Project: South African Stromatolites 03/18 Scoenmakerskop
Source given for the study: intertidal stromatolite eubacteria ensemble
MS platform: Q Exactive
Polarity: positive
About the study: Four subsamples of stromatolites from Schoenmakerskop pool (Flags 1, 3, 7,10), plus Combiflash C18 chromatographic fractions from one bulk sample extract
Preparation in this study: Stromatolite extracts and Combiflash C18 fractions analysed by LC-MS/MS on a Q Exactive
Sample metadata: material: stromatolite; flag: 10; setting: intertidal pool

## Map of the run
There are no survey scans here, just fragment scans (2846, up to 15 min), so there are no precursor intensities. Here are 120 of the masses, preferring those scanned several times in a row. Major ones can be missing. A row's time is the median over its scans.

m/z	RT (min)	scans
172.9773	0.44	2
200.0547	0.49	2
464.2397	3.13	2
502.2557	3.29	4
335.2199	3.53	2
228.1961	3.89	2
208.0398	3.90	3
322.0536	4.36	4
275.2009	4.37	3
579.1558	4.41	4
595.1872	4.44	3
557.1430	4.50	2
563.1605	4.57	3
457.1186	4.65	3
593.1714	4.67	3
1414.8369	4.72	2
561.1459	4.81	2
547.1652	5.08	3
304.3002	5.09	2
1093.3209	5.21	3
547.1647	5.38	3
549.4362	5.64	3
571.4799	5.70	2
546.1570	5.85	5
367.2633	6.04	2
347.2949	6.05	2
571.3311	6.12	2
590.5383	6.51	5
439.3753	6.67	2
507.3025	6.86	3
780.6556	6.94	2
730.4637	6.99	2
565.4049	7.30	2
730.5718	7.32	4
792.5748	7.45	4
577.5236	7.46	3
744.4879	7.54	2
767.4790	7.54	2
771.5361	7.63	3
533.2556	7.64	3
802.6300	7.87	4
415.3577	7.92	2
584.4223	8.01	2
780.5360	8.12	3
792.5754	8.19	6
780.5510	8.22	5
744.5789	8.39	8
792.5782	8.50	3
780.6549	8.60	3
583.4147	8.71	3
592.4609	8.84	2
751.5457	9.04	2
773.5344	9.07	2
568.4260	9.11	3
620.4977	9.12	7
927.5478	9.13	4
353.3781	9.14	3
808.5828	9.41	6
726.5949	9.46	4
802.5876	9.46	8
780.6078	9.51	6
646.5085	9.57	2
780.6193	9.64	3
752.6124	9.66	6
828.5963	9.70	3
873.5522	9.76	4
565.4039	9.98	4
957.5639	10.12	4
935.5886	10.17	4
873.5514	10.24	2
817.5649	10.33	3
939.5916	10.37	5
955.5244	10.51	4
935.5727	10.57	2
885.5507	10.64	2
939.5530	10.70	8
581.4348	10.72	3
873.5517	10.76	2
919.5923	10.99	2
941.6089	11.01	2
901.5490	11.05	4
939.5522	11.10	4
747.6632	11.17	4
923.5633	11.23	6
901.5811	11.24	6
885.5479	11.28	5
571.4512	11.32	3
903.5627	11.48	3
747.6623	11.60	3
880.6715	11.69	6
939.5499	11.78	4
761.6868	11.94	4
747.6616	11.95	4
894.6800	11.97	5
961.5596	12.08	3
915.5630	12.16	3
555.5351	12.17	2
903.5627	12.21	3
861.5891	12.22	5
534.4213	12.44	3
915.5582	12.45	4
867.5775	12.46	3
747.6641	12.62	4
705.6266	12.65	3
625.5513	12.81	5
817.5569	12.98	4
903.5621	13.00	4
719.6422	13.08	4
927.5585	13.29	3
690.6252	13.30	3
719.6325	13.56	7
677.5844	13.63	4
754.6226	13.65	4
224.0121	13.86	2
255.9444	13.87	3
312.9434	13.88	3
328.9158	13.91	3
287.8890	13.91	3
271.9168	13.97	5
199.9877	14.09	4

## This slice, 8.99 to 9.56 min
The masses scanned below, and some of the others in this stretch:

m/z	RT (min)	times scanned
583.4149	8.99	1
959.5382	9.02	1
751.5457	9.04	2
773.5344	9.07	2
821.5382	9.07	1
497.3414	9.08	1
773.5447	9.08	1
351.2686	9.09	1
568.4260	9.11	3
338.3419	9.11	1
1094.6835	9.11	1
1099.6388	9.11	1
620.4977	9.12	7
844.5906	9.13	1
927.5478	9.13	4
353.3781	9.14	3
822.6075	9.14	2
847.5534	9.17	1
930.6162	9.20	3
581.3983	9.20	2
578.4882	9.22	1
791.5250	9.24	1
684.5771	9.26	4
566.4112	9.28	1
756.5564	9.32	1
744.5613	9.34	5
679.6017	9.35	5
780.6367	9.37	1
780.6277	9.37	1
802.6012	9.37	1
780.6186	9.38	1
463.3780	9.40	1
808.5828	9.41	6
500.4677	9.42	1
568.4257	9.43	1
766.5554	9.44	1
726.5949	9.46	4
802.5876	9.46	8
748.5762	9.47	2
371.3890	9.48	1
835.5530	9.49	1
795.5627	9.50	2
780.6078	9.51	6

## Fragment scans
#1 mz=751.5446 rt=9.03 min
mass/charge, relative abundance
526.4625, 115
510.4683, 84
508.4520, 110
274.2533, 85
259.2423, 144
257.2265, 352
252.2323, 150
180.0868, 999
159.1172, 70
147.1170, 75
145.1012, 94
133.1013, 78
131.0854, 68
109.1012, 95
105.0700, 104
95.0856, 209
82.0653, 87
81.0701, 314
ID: Fragments with one fitting formula: 159.1172 C12H15+, 147.1170 C11H15+, 145.1012 C11H13+, 133.1013 C10H13+, 131.0854 C10H11+, 109.1012 C8H13+, 105.0700 C8H9+, 95.0856 C7H11+, 82.0653 C5H8N+, 81.0701 C6H9+.

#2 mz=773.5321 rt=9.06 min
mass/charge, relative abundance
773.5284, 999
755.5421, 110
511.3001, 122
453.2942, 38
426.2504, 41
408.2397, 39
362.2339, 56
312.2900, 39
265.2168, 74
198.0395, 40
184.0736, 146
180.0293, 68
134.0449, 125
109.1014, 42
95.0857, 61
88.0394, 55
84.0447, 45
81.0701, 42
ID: Fragments with one fitting formula: 109.1014 C8H13+, 95.0857 C7H11+, 88.0394 C3H6NO2+, 84.0447 C4H6NO+, 81.0701 C6H9+. Possible markers: 84.0447 (glutamate or glutamine fragment).

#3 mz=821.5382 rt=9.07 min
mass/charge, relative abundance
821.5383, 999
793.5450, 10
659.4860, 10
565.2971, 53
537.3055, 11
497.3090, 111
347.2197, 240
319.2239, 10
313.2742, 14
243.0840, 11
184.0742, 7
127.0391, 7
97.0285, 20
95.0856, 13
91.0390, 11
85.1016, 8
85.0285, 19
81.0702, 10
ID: Best ion formula, uncertain: C46H77O12+. A better scan would help confirm this.

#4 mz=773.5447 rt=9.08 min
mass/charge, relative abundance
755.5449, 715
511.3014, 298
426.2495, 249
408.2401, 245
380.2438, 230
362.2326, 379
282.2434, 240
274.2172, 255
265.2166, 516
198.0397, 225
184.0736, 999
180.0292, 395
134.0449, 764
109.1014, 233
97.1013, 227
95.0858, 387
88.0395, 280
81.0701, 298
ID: Fragments with one fitting formula: 109.1014 C8H13+, 97.1013 C7H13+, 95.0858 C7H11+, 88.0395 C3H6NO2+, 81.0701 C6H9+.

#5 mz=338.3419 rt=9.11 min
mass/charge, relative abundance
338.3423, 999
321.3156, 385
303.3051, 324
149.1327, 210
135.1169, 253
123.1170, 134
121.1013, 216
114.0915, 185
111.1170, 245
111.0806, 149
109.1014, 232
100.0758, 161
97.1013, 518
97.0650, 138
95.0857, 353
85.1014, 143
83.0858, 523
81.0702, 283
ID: C22H44NO+; most likely C22H43NO as [M+H]+. No structure assigned. Confidence 0.98. Class: Fatty Acyls.
Annotated peaks: 338.3423 precursor; 321.3156 C22H41O+ loss of NH3; 303.3051 C22H39+ loss of H2O + NH3; 149.1327 C11H17+; 135.1169 C10H15+; 123.1170 C9H15+; 121.1013 C9H13+; 114.0915 C6H12NO+; 111.1170 C8H15+; 111.0806 C7H11O+; 109.1014 C8H13+; 100.0758 C5H10NO+; 97.1013 C7H13+; 97.0650 C6H9O+; 95.0857 C7H11+; 85.1014 C6H13+; 83.0858 C6H11+; 81.0702 C6H9+

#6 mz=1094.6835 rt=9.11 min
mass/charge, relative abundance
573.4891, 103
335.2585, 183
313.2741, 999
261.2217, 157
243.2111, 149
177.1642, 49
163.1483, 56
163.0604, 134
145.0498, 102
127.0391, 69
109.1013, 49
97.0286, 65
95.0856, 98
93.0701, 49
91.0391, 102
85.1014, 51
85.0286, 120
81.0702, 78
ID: Fragments with one fitting formula: 163.1483 C12H19+, 127.0391 C6H7O3+, 97.0286 C5H5O2+, 95.0856 C7H11+, 91.0391 C3H7O3+, 85.1014 C6H13+, 85.0286 C4H5O2+, 81.0702 C6H9+.

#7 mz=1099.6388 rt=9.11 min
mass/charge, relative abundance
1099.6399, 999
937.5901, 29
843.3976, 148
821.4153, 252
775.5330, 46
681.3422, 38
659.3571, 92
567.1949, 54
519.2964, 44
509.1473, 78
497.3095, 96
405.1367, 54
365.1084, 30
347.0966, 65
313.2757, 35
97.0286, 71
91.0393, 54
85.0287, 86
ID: Mass differences fit C12H20O10 to 775.5330. Fragments with one fitting formula: 97.0286 C5H5O2+, 91.0393 C3H7O3+, 85.0287 C4H5O2+.

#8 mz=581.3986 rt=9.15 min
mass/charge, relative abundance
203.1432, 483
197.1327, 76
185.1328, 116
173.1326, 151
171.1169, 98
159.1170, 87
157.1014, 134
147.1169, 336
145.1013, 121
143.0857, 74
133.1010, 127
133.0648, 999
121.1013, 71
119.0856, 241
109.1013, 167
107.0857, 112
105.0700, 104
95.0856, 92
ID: The ion is C40H53O3+. Confidence 0.96.
Annotated peaks: 203.1432 C14H19O+; 197.1327 C15H17+; 185.1328 C14H17+; 173.1326 C13H17+; 171.1169 C13H15+; 159.1170 C12H15+; 157.1014 C12H13+; 147.1169 C11H15+; 145.1013 C11H13+; 143.0857 C11H11+; 133.1010 C10H13+; 133.0648 C9H9O+; 121.1013 C9H13+; 119.0856 C9H11+; 109.1013 C8H13+; 107.0857 C8H11+; 105.0700 C8H9+; 95.0856 C7H11+

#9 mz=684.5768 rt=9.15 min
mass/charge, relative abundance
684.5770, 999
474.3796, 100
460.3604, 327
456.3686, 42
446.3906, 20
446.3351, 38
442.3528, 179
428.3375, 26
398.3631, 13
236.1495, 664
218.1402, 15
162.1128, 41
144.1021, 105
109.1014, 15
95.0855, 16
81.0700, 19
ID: DGTS or DGTA betaine lipid; DGTS 30:0; C40H77NO7; [M+H]+.
Annotated peaks: 684.5770 precursor; 474.3796 C26H52NO6+; 456.3686 C26H50NO5+; 442.3528 C25H48NO5+; 236.1495 C10H22NO5+; 162.1128 C7H16NO3+; 144.1021 C7H14NO2+

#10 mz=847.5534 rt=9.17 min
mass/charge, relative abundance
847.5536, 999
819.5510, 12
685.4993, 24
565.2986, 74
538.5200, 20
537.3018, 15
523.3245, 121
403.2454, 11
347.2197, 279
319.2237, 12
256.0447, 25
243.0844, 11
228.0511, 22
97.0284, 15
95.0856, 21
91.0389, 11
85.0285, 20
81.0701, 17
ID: Fragments with one fitting formula: 97.0284 C5H5O2+, 95.0856 C7H11+, 85.0285 C4H5O2+, 81.0701 C6H9+.

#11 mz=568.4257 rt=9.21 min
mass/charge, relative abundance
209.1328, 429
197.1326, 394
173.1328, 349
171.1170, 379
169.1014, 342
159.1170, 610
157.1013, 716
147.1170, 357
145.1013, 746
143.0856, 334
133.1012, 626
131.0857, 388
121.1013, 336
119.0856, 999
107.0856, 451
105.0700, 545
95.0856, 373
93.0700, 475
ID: Fragments with one fitting formula: 173.1328 C13H17+, 171.1170 C13H15+, 169.1014 C13H13+, 159.1170 C12H15+, 157.1013 C12H13+, 147.1170 C11H15+, 145.1013 C11H13+, 143.0856 C11H11+, 133.1012 C10H13+, 131.0857 C10H11+, 121.1013 C9H13+, 119.0856 C9H11+, 107.0856 C8H11+, 105.0700 C8H9+, 95.0856 C7H11+, 93.0700 C7H9+.

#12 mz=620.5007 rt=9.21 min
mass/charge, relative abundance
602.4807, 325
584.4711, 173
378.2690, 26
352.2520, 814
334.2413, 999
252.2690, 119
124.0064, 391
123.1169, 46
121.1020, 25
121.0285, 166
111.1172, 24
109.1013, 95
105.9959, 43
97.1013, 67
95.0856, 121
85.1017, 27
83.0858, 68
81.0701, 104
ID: Fragments with one fitting formula: 109.1013 C8H13+, 97.1013 C7H13+, 95.0856 C7H11+, 83.0858 C6H11+, 81.0701 C6H9+.

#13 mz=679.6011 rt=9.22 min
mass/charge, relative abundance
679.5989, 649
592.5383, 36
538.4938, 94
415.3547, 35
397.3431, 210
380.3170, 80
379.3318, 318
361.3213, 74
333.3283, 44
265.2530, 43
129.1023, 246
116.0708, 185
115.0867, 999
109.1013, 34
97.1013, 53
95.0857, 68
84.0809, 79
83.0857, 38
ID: C41H79N2O5+; most likely C41H78N2O5 as [M+H]+. No structure assigned. Confidence 0.96. Class: Carboxylic acids and derivatives.
Annotated peaks: 679.5989 precursor; 397.3431 C23H45N2O3+; 380.3170 C23H42NO3+; 379.3318 C23H43N2O2+; 361.3213 C23H41N2O+; 333.3283 C22H41N2+; 265.2530 C18H33O+; 129.1023 C6H13N2O+; 116.0708 C5H10NO2+; 115.0867 C5H11N2O+; 97.1013 C7H13+; 95.0857 C7H11+; 84.0809 C5H10N+
Chance of each structure for C41H78N2O5 [M+H]+: CCCCCCCCC=CCCCCCCCC(=O)OC(CCCCCCCCCCCCCCC)CC(=O)NC(CCCN)C(=O)O (in silico) (10%); CCCCCCCCC=CCCCCCCCC(=O)OC(CCCCCCCCC)CCCCCCCC(=O)NC(CCCN)C(=O)O (10%); none of these (80%)

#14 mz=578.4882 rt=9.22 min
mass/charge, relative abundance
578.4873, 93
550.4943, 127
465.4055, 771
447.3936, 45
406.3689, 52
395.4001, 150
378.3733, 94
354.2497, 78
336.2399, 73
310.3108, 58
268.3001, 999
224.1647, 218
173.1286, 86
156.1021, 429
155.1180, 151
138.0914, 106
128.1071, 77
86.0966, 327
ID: Mass differences fit CO to 550.4943. Tentative formulas, best first: C34H64N3O4+ 0.68. Assuming C34H64N3O4+: fragments: 550.4943 C33H64N3O3+, 465.4055 C28H53N2O3+, 447.3936 C28H51N2O2+, 406.3689 C26H48NO2+, 395.4001 C25H51N2O+, 378.3733 C25H48NO+, 310.3108 C20H40NO+, 268.3001 C18H38N+, 224.1647 C13H22NO2+, 173.1286 C8H17N2O2+, 156.1021 C8H14NO2+, 155.1180 C8H15N2O+, 138.0914 C8H12NO+, 128.1071 C7H14NO+, 86.0966 C5H12N+.

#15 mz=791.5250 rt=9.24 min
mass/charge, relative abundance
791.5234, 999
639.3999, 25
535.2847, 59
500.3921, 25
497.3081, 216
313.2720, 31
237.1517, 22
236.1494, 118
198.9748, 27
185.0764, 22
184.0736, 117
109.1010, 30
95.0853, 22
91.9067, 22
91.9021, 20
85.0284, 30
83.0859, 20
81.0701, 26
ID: Fragments with one fitting formula: 109.1010 C8H13+, 95.0853 C7H11+, 85.0284 C4H5O2+, 83.0859 C6H11+, 81.0701 C6H9+.

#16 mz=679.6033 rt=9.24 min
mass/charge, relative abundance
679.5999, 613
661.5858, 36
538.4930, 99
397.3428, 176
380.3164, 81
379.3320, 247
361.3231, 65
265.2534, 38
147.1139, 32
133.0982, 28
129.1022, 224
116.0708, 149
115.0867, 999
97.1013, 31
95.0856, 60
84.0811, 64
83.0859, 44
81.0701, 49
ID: C41H79N2O5+; most likely C41H78N2O5 as [M+H]+. No structure assigned. Confidence 0.96.
Annotated peaks: 679.5999 precursor; 397.3428 C23H45N2O3+; 380.3164 C23H42NO3+; 379.3320 C23H43N2O2+; 361.3231 C23H41N2O+; 129.1022 C6H13N2O+; 116.0708 C5H10NO2+; 115.0867 C5H11N2O+; 95.0856 C7H11+; 84.0811 C5H10N+; 83.0859 C6H11+; 81.0701 C6H9+
Chance of each structure for C41H78N2O5 [M+H]+: CCCCCCCCC=CCCCCCCCC(=O)OC(CCCCCCCCCCCCCCC)CC(=O)NC(CCCN)C(=O)O (in silico) (10%); CCCCCCCCC=CCCCCCCCC(=O)OC(CCCCCCCCC)CCCCCCCC(=O)NC(CCCN)C(=O)O (10%); none of these (80%)

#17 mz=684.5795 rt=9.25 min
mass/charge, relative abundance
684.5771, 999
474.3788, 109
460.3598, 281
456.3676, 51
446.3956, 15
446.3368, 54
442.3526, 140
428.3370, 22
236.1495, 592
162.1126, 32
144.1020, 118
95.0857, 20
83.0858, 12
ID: DGTS or DGTA betaine lipid; DGTS 30:0; C40H77NO7; [M+H]+.
Annotated peaks: 684.5771 precursor; 474.3788 C26H52NO6+; 456.3676 C26H50NO5+; 442.3526 C25H48NO5+; 236.1495 C10H22NO5+; 162.1126 C7H16NO3+; 144.1020 C7H14NO2+

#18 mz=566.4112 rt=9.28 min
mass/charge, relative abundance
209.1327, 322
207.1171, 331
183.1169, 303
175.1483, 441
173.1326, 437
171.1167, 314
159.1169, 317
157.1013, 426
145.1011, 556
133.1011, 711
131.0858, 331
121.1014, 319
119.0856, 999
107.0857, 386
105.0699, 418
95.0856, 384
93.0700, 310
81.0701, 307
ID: Fragments with one fitting formula: 173.1326 C13H17+, 171.1167 C13H15+, 159.1169 C12H15+, 157.1013 C12H13+, 145.1011 C11H13+, 133.1011 C10H13+, 131.0858 C10H11+, 121.1014 C9H13+, 119.0856 C9H11+, 107.0857 C8H11+, 105.0699 C8H9+, 95.0856 C7H11+, 93.0700 C7H9+, 81.0701 C6H9+. Tentative formulas, best first: C38H52N3O+ 0.27.

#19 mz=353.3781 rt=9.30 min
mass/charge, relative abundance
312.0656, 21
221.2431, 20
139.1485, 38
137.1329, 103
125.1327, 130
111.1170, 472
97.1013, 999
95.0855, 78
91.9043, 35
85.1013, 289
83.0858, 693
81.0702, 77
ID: C24H49O+; most likely C24H48O as [M+H]+. No structure assigned. Confidence 0.84. Class: Fatty Acyls.
Annotated peaks: 137.1329 C10H17+; 125.1327 C9H17+; 111.1170 C8H15+; 97.1013 C7H13+; 95.0855 C7H11+; 85.1013 C6H13+; 83.0858 C6H11+; 81.0702 C6H9+

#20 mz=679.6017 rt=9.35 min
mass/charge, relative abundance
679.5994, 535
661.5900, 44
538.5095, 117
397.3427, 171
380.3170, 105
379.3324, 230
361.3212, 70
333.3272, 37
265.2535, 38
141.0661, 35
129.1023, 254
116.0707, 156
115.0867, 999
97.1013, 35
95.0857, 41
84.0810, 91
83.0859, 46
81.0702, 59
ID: C41H79N2O5+; most likely C41H78N2O5 as [M+H]+. No structure assigned. Confidence 0.96. Class: Carboxylic acids and derivatives.
Annotated peaks: 679.5994 precursor; 661.5900 C41H77N2O4+ loss of H2O; 397.3427 C23H45N2O3+; 380.3170 C23H42NO3+; 379.3324 C23H43N2O2+; 361.3212 C23H41N2O+; 129.1023 C6H13N2O+; 116.0707 C5H10NO2+; 115.0867 C5H11N2O+; 95.0857 C7H11+; 84.0810 C5H10N+; 83.0859 C6H11+; 81.0702 C6H9+
Chance of each structure for C41H78N2O5 [M+H]+: CCCCCCCCC=CCCCCCCCC(=O)OC(CCCCCCCCCCCCCCC)CC(=O)NC(CCCN)C(=O)O (in silico) (10%); CCCCCCCCC=CCCCCCCCC(=O)OC(CCCCCCCCC)CCCCCCCC(=O)NC(CCCN)C(=O)O (10%); none of these (80%)

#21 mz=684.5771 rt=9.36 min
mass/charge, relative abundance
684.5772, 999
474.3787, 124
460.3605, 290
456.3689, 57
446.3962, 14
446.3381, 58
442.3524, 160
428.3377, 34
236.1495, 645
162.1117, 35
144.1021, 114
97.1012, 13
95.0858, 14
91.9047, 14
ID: DGTS 30:0, C40H77NO7, [M+H]+; DGTS or DGTA betaine lipid by its class-specific fragments. Sum composition; the individual chains are not resolved.
Annotated peaks: 684.5772 precursor; 474.3787 C26H52NO6+; 456.3689 C26H50NO5+; 442.3524 C25H48NO5+; 428.3377 C24H46NO5+; 236.1495 C10H22NO5+; 162.1117 C7H16NO3+; 144.1021 C7H14NO2+

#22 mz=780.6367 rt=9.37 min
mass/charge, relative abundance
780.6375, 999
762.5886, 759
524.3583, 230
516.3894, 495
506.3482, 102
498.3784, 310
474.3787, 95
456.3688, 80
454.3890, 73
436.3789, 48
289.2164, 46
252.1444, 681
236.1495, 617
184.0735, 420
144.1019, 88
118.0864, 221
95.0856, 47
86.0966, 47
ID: Fragments with one fitting formula: 144.1019 C7H14NO2+, 118.0864 C5H12NO2+, 95.0856 C7H11+, 86.0966 C5H12N+.

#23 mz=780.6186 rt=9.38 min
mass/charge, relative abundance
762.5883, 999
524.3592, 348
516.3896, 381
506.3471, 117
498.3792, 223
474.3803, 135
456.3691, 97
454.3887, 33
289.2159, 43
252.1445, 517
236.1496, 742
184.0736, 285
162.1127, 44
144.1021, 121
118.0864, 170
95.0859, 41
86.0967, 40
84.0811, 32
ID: Fragments with one fitting formula: 144.1021 C7H14NO2+, 118.0864 C5H12NO2+.

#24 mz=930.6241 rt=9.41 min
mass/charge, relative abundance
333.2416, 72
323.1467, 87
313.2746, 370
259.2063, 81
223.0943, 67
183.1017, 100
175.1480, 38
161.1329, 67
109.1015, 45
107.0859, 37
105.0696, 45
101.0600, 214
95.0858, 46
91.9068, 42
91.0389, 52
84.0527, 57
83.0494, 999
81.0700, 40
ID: Fragments with one fitting formula: 161.1329 C12H17+, 101.0600 C5H9O2+, 91.0389 C3H7O3+, 83.0494 C5H7O+.

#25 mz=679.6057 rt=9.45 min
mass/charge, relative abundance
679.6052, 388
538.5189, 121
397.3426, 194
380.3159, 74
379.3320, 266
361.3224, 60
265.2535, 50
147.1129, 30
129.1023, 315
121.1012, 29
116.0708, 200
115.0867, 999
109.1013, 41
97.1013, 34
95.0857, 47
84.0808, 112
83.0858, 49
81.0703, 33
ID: Fragments with one fitting formula: 129.1023 C6H13N2O+, 116.0708 C5H10NO2+, 115.0867 C5H11N2O+, 84.0808 C5H10N+.

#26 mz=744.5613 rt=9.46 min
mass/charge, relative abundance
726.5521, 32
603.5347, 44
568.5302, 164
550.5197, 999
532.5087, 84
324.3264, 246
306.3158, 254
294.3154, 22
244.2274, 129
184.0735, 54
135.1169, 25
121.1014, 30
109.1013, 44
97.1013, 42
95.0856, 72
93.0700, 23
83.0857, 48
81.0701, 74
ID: C41H78NO10+; most likely C41H77NO10 as [M+H]+. No structure assigned. Confidence 0.94. Class: Sphingolipids.
Annotated peaks: 603.5347 C39H71O4+; 568.5302 C35H70NO4+; 550.5197 C35H68NO3+; 532.5087 C35H66NO2+; 324.3264 C21H42NO+; 306.3158 C21H40N+; 244.2274 C14H30NO2+; 109.1013 C8H13+; 97.1013 C7H13+; 95.0856 C7H11+; 83.0857 C6H11+; 81.0701 C6H9+

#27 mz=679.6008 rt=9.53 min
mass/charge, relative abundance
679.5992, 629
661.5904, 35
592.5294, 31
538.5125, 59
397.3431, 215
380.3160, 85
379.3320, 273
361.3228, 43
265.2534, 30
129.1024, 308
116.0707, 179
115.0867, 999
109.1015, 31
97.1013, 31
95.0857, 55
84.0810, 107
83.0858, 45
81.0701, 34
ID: C41H79N2O5+; most likely C41H78N2O5 as [M+H]+. No structure assigned. Confidence 0.95.
Annotated peaks: 679.5992 precursor; 397.3431 C23H45N2O3+; 380.3160 C23H42NO3+; 379.3320 C23H43N2O2+; 361.3228 C23H41N2O+; 129.1024 C6H13N2O+; 116.0707 C5H10NO2+; 115.0867 C5H11N2O+; 95.0857 C7H11+; 84.0810 C5H10N+; 83.0858 C6H11+
Chance of each structure for C41H78N2O5 [M+H]+: CCCCCCCCC=CCCCCCCCC(=O)OC(CCCCCCCCCCCCCCC)CC(=O)NC(CCCN)C(=O)O (in silico) (10%); CCCCCCCCC=CCCCCCCCC(=O)OC(CCCCCCCCC)CCCCCCCC(=O)NC(CCCN)C(=O)O (10%); none of these (80%)

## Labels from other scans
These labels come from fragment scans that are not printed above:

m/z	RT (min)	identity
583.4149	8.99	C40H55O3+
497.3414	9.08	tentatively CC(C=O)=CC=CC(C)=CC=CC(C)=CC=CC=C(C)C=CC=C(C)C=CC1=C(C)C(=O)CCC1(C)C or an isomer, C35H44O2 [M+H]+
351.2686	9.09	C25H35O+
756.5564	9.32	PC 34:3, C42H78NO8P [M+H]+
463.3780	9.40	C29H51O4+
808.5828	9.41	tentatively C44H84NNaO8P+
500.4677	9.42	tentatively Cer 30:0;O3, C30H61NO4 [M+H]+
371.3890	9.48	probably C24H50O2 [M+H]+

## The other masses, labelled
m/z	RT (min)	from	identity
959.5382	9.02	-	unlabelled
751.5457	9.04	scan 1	unlabelled
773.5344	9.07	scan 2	unlabelled
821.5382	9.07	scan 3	tentatively C46H77O12+
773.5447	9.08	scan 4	unlabelled
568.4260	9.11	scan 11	unlabelled
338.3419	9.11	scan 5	probably C22H43NO [M+H]+
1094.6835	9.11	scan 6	unlabelled
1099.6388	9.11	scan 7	unlabelled
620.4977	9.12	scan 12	unlabelled
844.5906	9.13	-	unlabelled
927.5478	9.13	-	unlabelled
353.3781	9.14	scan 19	probably C24H48O [M+H]+
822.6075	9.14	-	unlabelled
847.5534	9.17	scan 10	unlabelled
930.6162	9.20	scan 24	unlabelled
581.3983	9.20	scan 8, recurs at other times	C40H53O3+ (perhaps background, or a peak's tail)
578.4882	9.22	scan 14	unlabelled
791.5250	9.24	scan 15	unlabelled
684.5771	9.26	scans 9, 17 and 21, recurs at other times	DGTS 30:0, C40H77NO7 [M+H]+ (perhaps background, or a peak's tail)
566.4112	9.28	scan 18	unlabelled
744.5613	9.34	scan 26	probably C41H77NO10 [M+H]+
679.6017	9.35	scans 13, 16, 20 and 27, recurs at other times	probably C41H78N2O5 [M+H]+ (perhaps background, or a peak's tail)
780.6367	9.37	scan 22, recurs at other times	unlabelled (perhaps background, or a peak's tail)
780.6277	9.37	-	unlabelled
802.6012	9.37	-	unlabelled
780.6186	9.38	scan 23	unlabelled
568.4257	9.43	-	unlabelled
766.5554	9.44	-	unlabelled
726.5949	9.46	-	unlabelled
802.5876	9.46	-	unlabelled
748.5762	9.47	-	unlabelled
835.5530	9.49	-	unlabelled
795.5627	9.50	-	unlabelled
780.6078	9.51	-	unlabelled